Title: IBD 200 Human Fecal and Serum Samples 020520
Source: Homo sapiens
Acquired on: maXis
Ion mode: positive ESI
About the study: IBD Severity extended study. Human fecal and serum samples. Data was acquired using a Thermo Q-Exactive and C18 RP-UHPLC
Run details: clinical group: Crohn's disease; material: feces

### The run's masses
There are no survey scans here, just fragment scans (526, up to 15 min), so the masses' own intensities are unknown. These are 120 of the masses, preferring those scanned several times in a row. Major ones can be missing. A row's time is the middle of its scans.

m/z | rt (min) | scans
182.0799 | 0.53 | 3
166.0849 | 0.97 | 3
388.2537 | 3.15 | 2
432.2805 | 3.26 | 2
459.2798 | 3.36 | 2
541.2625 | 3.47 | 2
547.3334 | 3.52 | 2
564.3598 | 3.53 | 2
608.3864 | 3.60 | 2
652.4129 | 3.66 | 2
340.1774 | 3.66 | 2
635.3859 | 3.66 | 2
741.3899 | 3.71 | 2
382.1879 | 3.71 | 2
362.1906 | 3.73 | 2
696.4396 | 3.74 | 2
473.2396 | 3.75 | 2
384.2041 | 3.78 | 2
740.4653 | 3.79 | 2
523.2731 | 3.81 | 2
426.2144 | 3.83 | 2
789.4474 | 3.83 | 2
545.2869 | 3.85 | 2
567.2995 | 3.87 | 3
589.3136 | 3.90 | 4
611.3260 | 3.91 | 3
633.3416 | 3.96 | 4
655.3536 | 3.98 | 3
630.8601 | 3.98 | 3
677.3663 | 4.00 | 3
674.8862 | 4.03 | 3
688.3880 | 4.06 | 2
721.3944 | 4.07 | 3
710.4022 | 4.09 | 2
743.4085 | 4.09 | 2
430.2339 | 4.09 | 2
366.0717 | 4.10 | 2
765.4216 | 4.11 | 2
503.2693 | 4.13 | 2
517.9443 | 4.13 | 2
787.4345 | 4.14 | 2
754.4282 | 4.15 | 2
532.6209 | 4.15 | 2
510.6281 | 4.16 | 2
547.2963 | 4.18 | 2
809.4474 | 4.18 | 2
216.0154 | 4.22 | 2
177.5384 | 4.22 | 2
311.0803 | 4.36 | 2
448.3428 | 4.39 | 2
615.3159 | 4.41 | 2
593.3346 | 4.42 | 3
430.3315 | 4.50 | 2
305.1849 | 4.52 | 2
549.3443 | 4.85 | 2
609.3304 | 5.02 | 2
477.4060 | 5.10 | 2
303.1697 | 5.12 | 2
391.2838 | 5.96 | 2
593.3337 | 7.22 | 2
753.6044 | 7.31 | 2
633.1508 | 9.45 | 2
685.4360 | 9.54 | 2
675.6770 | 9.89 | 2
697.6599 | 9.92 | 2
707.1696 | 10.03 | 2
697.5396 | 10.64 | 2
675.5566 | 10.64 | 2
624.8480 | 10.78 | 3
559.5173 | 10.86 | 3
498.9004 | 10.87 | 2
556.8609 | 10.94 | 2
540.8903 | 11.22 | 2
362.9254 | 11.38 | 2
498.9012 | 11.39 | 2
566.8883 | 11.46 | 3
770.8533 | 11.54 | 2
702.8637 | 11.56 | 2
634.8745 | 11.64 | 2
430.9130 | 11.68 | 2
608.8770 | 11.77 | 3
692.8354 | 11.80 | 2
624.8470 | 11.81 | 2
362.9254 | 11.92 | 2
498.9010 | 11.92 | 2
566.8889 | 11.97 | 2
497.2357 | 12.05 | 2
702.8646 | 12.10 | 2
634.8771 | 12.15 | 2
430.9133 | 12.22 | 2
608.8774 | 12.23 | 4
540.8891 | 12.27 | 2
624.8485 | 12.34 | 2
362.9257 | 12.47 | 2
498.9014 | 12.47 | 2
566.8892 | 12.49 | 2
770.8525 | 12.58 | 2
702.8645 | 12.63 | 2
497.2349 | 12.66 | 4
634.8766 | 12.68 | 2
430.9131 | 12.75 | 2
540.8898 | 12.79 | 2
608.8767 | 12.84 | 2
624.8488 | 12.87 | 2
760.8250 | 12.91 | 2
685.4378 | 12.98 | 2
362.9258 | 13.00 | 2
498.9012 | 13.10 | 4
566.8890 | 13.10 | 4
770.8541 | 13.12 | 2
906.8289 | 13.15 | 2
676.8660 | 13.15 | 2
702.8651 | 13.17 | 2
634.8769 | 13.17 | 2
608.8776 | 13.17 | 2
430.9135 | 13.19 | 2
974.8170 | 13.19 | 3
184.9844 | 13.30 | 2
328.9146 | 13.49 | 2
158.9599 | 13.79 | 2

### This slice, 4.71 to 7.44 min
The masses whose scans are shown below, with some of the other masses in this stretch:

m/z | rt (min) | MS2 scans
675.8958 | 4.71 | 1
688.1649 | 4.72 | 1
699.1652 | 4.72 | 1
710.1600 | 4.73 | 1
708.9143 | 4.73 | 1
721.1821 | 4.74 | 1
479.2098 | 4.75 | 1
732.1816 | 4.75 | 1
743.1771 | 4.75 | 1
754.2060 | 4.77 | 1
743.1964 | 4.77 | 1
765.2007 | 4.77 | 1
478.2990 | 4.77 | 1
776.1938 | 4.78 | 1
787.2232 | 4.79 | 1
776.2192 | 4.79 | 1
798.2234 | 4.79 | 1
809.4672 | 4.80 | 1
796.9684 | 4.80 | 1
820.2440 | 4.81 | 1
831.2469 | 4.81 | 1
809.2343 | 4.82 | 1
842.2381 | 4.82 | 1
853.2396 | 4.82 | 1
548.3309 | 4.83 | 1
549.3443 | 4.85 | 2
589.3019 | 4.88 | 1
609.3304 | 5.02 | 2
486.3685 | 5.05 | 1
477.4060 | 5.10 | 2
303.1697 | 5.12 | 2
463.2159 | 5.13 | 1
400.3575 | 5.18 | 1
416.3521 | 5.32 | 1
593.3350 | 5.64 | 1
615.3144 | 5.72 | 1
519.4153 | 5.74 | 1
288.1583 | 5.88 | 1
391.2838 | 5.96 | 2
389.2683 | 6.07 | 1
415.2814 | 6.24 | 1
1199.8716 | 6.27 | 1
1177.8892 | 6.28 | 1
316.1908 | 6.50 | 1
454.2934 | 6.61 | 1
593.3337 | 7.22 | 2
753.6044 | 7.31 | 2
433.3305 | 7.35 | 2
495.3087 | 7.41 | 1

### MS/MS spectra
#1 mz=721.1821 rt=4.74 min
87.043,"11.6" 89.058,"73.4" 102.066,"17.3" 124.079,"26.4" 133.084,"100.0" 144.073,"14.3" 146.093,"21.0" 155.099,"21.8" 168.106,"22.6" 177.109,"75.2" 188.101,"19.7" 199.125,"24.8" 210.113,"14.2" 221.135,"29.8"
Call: Small ions: 89.058 C4H9O2+, 87.043 C4H7O2+. Formula: undetermined. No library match.

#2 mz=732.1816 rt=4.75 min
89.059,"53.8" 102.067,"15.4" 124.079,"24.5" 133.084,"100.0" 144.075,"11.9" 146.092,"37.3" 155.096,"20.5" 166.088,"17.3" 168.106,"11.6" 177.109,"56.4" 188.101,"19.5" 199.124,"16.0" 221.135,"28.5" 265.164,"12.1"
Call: Small ions: 89.059 C4H9O2+. Formula: undetermined. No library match.

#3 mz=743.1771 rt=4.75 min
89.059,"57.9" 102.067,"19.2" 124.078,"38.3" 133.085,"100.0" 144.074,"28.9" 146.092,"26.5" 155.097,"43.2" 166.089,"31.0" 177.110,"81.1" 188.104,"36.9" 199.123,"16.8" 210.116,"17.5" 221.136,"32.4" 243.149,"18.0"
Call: Small ions: 144.074 C5H10N3O2+, 89.059 C4H9O2+. Formula: undetermined. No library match.

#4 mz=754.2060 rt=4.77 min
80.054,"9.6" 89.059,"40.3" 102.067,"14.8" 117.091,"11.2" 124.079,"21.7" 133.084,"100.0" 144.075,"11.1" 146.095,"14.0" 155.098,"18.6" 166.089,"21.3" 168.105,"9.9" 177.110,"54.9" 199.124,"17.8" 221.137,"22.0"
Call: Small ions: 146.095 C10H12N+, 117.091 C6H13O2+, 89.059 C4H9O2+. Formula: undetermined. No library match.

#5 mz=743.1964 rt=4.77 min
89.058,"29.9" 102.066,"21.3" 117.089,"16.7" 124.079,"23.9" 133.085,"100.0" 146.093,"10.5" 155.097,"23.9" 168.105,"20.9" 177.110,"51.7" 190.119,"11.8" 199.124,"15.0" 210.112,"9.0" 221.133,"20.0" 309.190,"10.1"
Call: Small ions: 89.058 C4H9O2+. Formula: undetermined. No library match.

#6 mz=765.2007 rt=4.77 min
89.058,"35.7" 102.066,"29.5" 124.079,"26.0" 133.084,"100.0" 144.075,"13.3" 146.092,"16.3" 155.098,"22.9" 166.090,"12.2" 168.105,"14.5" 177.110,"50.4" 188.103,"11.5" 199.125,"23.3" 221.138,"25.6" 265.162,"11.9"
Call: Small ions: 89.058 C4H9O2+. Formula: undetermined. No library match.

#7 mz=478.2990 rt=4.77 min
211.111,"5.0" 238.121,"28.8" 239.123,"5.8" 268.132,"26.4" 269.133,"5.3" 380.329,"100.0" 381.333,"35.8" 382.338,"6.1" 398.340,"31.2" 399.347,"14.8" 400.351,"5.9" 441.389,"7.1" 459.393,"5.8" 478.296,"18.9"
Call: Best ion formula, uncertain: C27H44NO4S+.
Annotated peaks: 478.296: C27H44NO4S+ precursor; 398.340: C27H44NO+; 380.329: C27H42N+; 268.132: C14H22NO2S+; 238.121: C16H16NO+; 211.111: C12H19OS+

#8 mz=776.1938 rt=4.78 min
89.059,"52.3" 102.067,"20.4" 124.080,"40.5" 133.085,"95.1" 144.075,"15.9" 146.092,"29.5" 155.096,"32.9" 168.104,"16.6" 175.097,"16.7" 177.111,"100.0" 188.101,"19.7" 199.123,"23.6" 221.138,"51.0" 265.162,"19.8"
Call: Small ions: 89.059 C4H9O2+. Formula: undetermined. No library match.

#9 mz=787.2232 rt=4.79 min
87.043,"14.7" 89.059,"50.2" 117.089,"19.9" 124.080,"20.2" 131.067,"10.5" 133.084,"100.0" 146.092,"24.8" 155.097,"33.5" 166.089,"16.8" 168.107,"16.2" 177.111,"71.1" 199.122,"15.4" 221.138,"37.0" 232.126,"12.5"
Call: Small ions: 89.059 C4H9O2+, 87.043 C4H7O2+. Formula: undetermined. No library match.

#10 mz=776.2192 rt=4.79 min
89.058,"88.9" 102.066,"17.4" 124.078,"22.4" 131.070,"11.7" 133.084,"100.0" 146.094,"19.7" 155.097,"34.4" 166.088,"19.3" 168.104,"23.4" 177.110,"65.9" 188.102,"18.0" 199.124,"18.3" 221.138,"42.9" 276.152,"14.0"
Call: Small ions: 146.094 C10H12N+, 89.058 C4H9O2+. Formula: undetermined. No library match.

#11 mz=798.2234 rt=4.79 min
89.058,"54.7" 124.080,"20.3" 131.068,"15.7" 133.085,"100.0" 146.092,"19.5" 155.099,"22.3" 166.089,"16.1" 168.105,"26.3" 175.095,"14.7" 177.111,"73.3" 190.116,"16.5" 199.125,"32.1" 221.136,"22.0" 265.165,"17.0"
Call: Small ions: 89.058 C4H9O2+. Formula: undetermined. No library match.

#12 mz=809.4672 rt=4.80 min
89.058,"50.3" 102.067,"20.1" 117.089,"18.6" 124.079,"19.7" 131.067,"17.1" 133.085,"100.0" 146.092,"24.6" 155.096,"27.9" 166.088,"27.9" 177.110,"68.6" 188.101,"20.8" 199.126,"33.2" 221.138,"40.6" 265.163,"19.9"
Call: Small ions: 89.058 C4H9O2+. Formula: undetermined. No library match.

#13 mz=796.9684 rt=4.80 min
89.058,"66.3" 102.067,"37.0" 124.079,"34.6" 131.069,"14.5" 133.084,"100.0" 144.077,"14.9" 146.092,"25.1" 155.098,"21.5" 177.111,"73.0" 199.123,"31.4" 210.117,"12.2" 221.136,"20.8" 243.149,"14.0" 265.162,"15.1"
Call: Small ions: 89.058 C4H9O2+. Formula: undetermined. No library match.

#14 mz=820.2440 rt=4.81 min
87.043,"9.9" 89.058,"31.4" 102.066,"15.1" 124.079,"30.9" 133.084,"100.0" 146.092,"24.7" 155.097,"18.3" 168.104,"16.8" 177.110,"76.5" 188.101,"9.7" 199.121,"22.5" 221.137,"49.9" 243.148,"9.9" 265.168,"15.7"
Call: Small ions: 89.058 C4H9O2+, 87.043 C4H7O2+. Formula: undetermined. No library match.

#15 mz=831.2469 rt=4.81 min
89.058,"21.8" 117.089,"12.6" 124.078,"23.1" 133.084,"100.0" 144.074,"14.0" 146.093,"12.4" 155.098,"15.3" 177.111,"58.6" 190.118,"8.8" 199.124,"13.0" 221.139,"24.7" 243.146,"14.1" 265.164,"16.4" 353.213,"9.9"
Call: Small ions: 144.074 C5H10N3O2+, 89.058 C4H9O2+. Formula: undetermined. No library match.

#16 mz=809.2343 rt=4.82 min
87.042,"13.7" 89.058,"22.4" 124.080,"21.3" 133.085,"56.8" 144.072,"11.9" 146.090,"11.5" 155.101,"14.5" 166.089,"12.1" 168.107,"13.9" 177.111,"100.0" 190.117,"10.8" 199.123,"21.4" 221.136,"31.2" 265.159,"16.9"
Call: Small ions: 146.090 C5H12N3O2+, 133.085 C6H13O3+, 89.058 C4H9O2+, 87.042 C4H7O2+. Formula: undetermined. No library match.

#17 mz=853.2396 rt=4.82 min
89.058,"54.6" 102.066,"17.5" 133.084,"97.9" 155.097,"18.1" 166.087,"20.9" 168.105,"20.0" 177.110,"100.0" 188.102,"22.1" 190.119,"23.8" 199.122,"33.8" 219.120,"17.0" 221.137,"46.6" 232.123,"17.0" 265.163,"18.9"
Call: Small ions: 89.058 C4H9O2+. Formula: undetermined. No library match.

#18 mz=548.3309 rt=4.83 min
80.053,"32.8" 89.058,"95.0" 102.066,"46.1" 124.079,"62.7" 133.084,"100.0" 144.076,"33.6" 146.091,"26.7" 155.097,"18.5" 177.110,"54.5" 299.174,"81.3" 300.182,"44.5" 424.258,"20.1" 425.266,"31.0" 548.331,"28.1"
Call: Best ion formula, uncertain: C32H43N4O4+. The selected precursor is its M+1 isotope peak.

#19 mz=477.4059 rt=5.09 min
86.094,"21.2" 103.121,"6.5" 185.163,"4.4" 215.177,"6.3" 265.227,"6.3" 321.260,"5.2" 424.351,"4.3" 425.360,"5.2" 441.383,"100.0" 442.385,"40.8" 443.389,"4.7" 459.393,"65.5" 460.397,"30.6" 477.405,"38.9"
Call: Ion C29H53N2O3+, likely [M+H]+ of C29H52N2O3; structure open.

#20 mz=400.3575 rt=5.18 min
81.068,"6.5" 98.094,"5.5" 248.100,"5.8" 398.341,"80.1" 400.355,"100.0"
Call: Best ion formula, uncertain: C27H46NO+. A better scan would help confirm this.

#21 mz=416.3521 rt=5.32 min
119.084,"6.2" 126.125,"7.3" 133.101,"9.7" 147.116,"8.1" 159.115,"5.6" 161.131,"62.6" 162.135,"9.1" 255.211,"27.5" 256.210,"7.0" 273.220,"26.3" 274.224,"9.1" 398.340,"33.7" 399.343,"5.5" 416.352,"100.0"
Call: Losses from the precursor: H2O to 398.340. Small ions: 161.131 C12H17+, 159.115 C12H15+, 147.116 C11H15+, 133.101 C10H13+, 126.125 C8H16N+, 119.084 C9H11+. Formula: undetermined. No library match.

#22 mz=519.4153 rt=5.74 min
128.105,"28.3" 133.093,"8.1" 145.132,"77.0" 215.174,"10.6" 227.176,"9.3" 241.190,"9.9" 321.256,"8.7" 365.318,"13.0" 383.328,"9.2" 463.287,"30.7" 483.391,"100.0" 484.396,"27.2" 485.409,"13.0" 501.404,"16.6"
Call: Ion C31H55N2O4+, likely [M+H]+ of C31H54N2O4; structure open. Likely class: Steroids and steroid derivatives.
Ranked candidates for C31H54N2O4 [M+H]+: CC(=O)NCCCCCNC(=O)CCC(C)C1CCC2C3CCC4CC(O)CCC4(C)C3CC(O)C12C (in silico): 0.20; CC(=O)NCCCCCNC(=O)CCC(C)C1CCC2C3CC(O)C4CC(O)CCC4(C)C3CCC12C (in silico): 0.04; none of these: 0.76
Annotated peaks: 483.391: C31H51N2O2+; 383.328: C27H43O+; 241.190: C13H25N2O2+; 227.176: C17H23+; 215.174: C11H23N2O2+; 145.132: C7H17N2O+; 128.105: C7H14NO+

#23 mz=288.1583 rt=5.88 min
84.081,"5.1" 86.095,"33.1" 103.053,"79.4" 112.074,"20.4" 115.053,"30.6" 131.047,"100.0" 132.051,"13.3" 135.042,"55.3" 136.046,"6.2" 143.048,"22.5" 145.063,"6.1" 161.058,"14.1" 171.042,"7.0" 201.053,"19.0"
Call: Ion C17H22NO3+, likely [M+H]+ of C17H21NO3; structure open. Likely class: Benzodioxoles.
Ranked candidates for C17H21NO3 [M+H]+: 5-(1,3-benzodioxol-5-yl)-1-piperidin-1-ylpent-4-en-1-one, O=C(CCC=Cc1ccc2c(c1)OCO2)N1CCCCC1 (in silico): 0.15; none of these: 0.85
Annotated peaks: 201.053: C12H9O3+; 171.042: C11H7O2+; 161.058: C10H9O2+; 145.063: C10H9O+; 143.048: C10H7O+; 135.042: C8H7O2+; 131.047: C9H7O+; 115.053: C9H7+; 112.074: C6H10NO+; 103.053: C8H7+; 86.095: C5H12N+; 84.081: C5H10N+

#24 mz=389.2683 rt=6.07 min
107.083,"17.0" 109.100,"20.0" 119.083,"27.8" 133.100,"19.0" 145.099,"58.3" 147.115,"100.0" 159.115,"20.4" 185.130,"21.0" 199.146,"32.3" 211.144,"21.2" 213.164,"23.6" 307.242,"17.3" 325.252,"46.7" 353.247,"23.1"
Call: [M+H]+ of C24H36O4; best candidate, uncertain: 3,12-Diketocholanic acid, CC(CCC(=O)O)C1CCC2C3CCC4CC(=O)CCC4(C)C3CC(=O)C12C. Likely class: Steroids and steroid derivatives.
Ranked candidates for C24H36O4 [M+H]+: 3,12-Diketocholanic acid, CC(CCC(=O)O)C1CCC2C3CCC4CC(=O)CCC4(C)C3CC(=O)C12C: 0.66; 7,12-Dioxo-5beta-cholan-24-oic acid, CC(CCC(=O)O)C1CCC2C3C(=O)CC4CCCCC4(C)C3CC(=O)C12C: 0.03; none of these: 0.31
Annotated peaks: 211.144: C16H19+; 199.146: C15H19+; 185.130: C14H17+; 159.115: C12H15+; 147.115: C11H15+; 145.099: C11H13+; 133.100: C10H13+; 109.100: C8H13+; 107.083: C8H11+

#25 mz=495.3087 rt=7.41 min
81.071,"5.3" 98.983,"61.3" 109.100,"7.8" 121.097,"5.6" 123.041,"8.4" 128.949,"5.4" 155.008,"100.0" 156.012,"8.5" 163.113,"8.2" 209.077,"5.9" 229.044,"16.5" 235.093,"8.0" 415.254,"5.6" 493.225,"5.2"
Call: Ion C24H48O8P+, likely [M+H]+ of C24H47O8P; structure open. Likely class: Glycerophospholipids.
Annotated peaks: 415.254: C22H40O5P+; 235.093: C13H15O4+; 229.044: C6H14O7P+; 209.077: C11H13O4+; 155.008: C3H8O5P+; 123.041: C7H7O2+; 109.100: C8H13+; 98.983: H4O4P+

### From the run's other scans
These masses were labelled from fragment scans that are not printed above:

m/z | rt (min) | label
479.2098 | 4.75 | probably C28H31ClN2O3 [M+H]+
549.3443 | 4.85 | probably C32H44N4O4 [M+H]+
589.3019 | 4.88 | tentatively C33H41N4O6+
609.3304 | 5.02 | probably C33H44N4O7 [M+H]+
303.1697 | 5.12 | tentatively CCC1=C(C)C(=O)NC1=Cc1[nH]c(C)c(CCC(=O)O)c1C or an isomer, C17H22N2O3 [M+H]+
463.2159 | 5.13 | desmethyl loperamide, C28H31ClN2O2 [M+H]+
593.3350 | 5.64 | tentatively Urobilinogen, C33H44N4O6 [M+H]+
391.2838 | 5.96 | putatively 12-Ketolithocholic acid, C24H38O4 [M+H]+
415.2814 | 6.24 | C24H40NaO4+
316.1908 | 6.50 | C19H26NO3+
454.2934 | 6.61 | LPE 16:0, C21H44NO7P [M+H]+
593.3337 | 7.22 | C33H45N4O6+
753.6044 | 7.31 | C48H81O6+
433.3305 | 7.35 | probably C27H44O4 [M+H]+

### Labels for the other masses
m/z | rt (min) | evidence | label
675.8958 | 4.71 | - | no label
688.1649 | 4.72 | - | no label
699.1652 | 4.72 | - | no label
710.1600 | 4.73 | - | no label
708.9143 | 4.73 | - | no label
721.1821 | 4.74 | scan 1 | no label
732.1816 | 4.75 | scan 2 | no label
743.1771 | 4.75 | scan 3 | no label
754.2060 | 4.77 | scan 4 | no label
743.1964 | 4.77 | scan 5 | no label
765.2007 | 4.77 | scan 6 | no label
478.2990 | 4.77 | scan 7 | tentatively C27H44NO4S+
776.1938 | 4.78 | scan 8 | no label
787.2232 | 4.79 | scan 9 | no label
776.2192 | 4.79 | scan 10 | no label
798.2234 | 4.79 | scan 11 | no label
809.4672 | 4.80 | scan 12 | no label
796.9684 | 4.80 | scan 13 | no label
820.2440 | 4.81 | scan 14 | no label
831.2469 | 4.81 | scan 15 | no label
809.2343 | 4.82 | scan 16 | no label
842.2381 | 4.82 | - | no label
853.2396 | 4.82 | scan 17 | no label
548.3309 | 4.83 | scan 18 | perhaps an isotope peak of C32H43N4O4+
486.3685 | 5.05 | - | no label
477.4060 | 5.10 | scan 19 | probably C29H52N2O3 [M+H]+
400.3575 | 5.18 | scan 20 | tentatively C27H46NO+
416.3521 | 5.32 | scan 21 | no label
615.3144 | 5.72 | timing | probably [M+Na]+ of the molecule that gives 593.3350 (tentatively Urobilinogen)
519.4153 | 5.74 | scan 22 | probably C31H54N2O4 [M+H]+
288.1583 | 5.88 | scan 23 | probably C17H21NO3 [M+H]+
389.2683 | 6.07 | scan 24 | tentatively 3,12-Diketocholanic acid, C24H36O4 [M+H]+
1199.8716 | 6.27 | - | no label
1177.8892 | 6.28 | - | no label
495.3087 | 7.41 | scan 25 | probably C24H47O8P [M+H]+

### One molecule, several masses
- At 5.64 min, 2 masses probably come from one molecule, tentatively Urobilinogen (C33H44N4O6): 593.3350 [M+H]+ and 615.3144 [M+Na]+.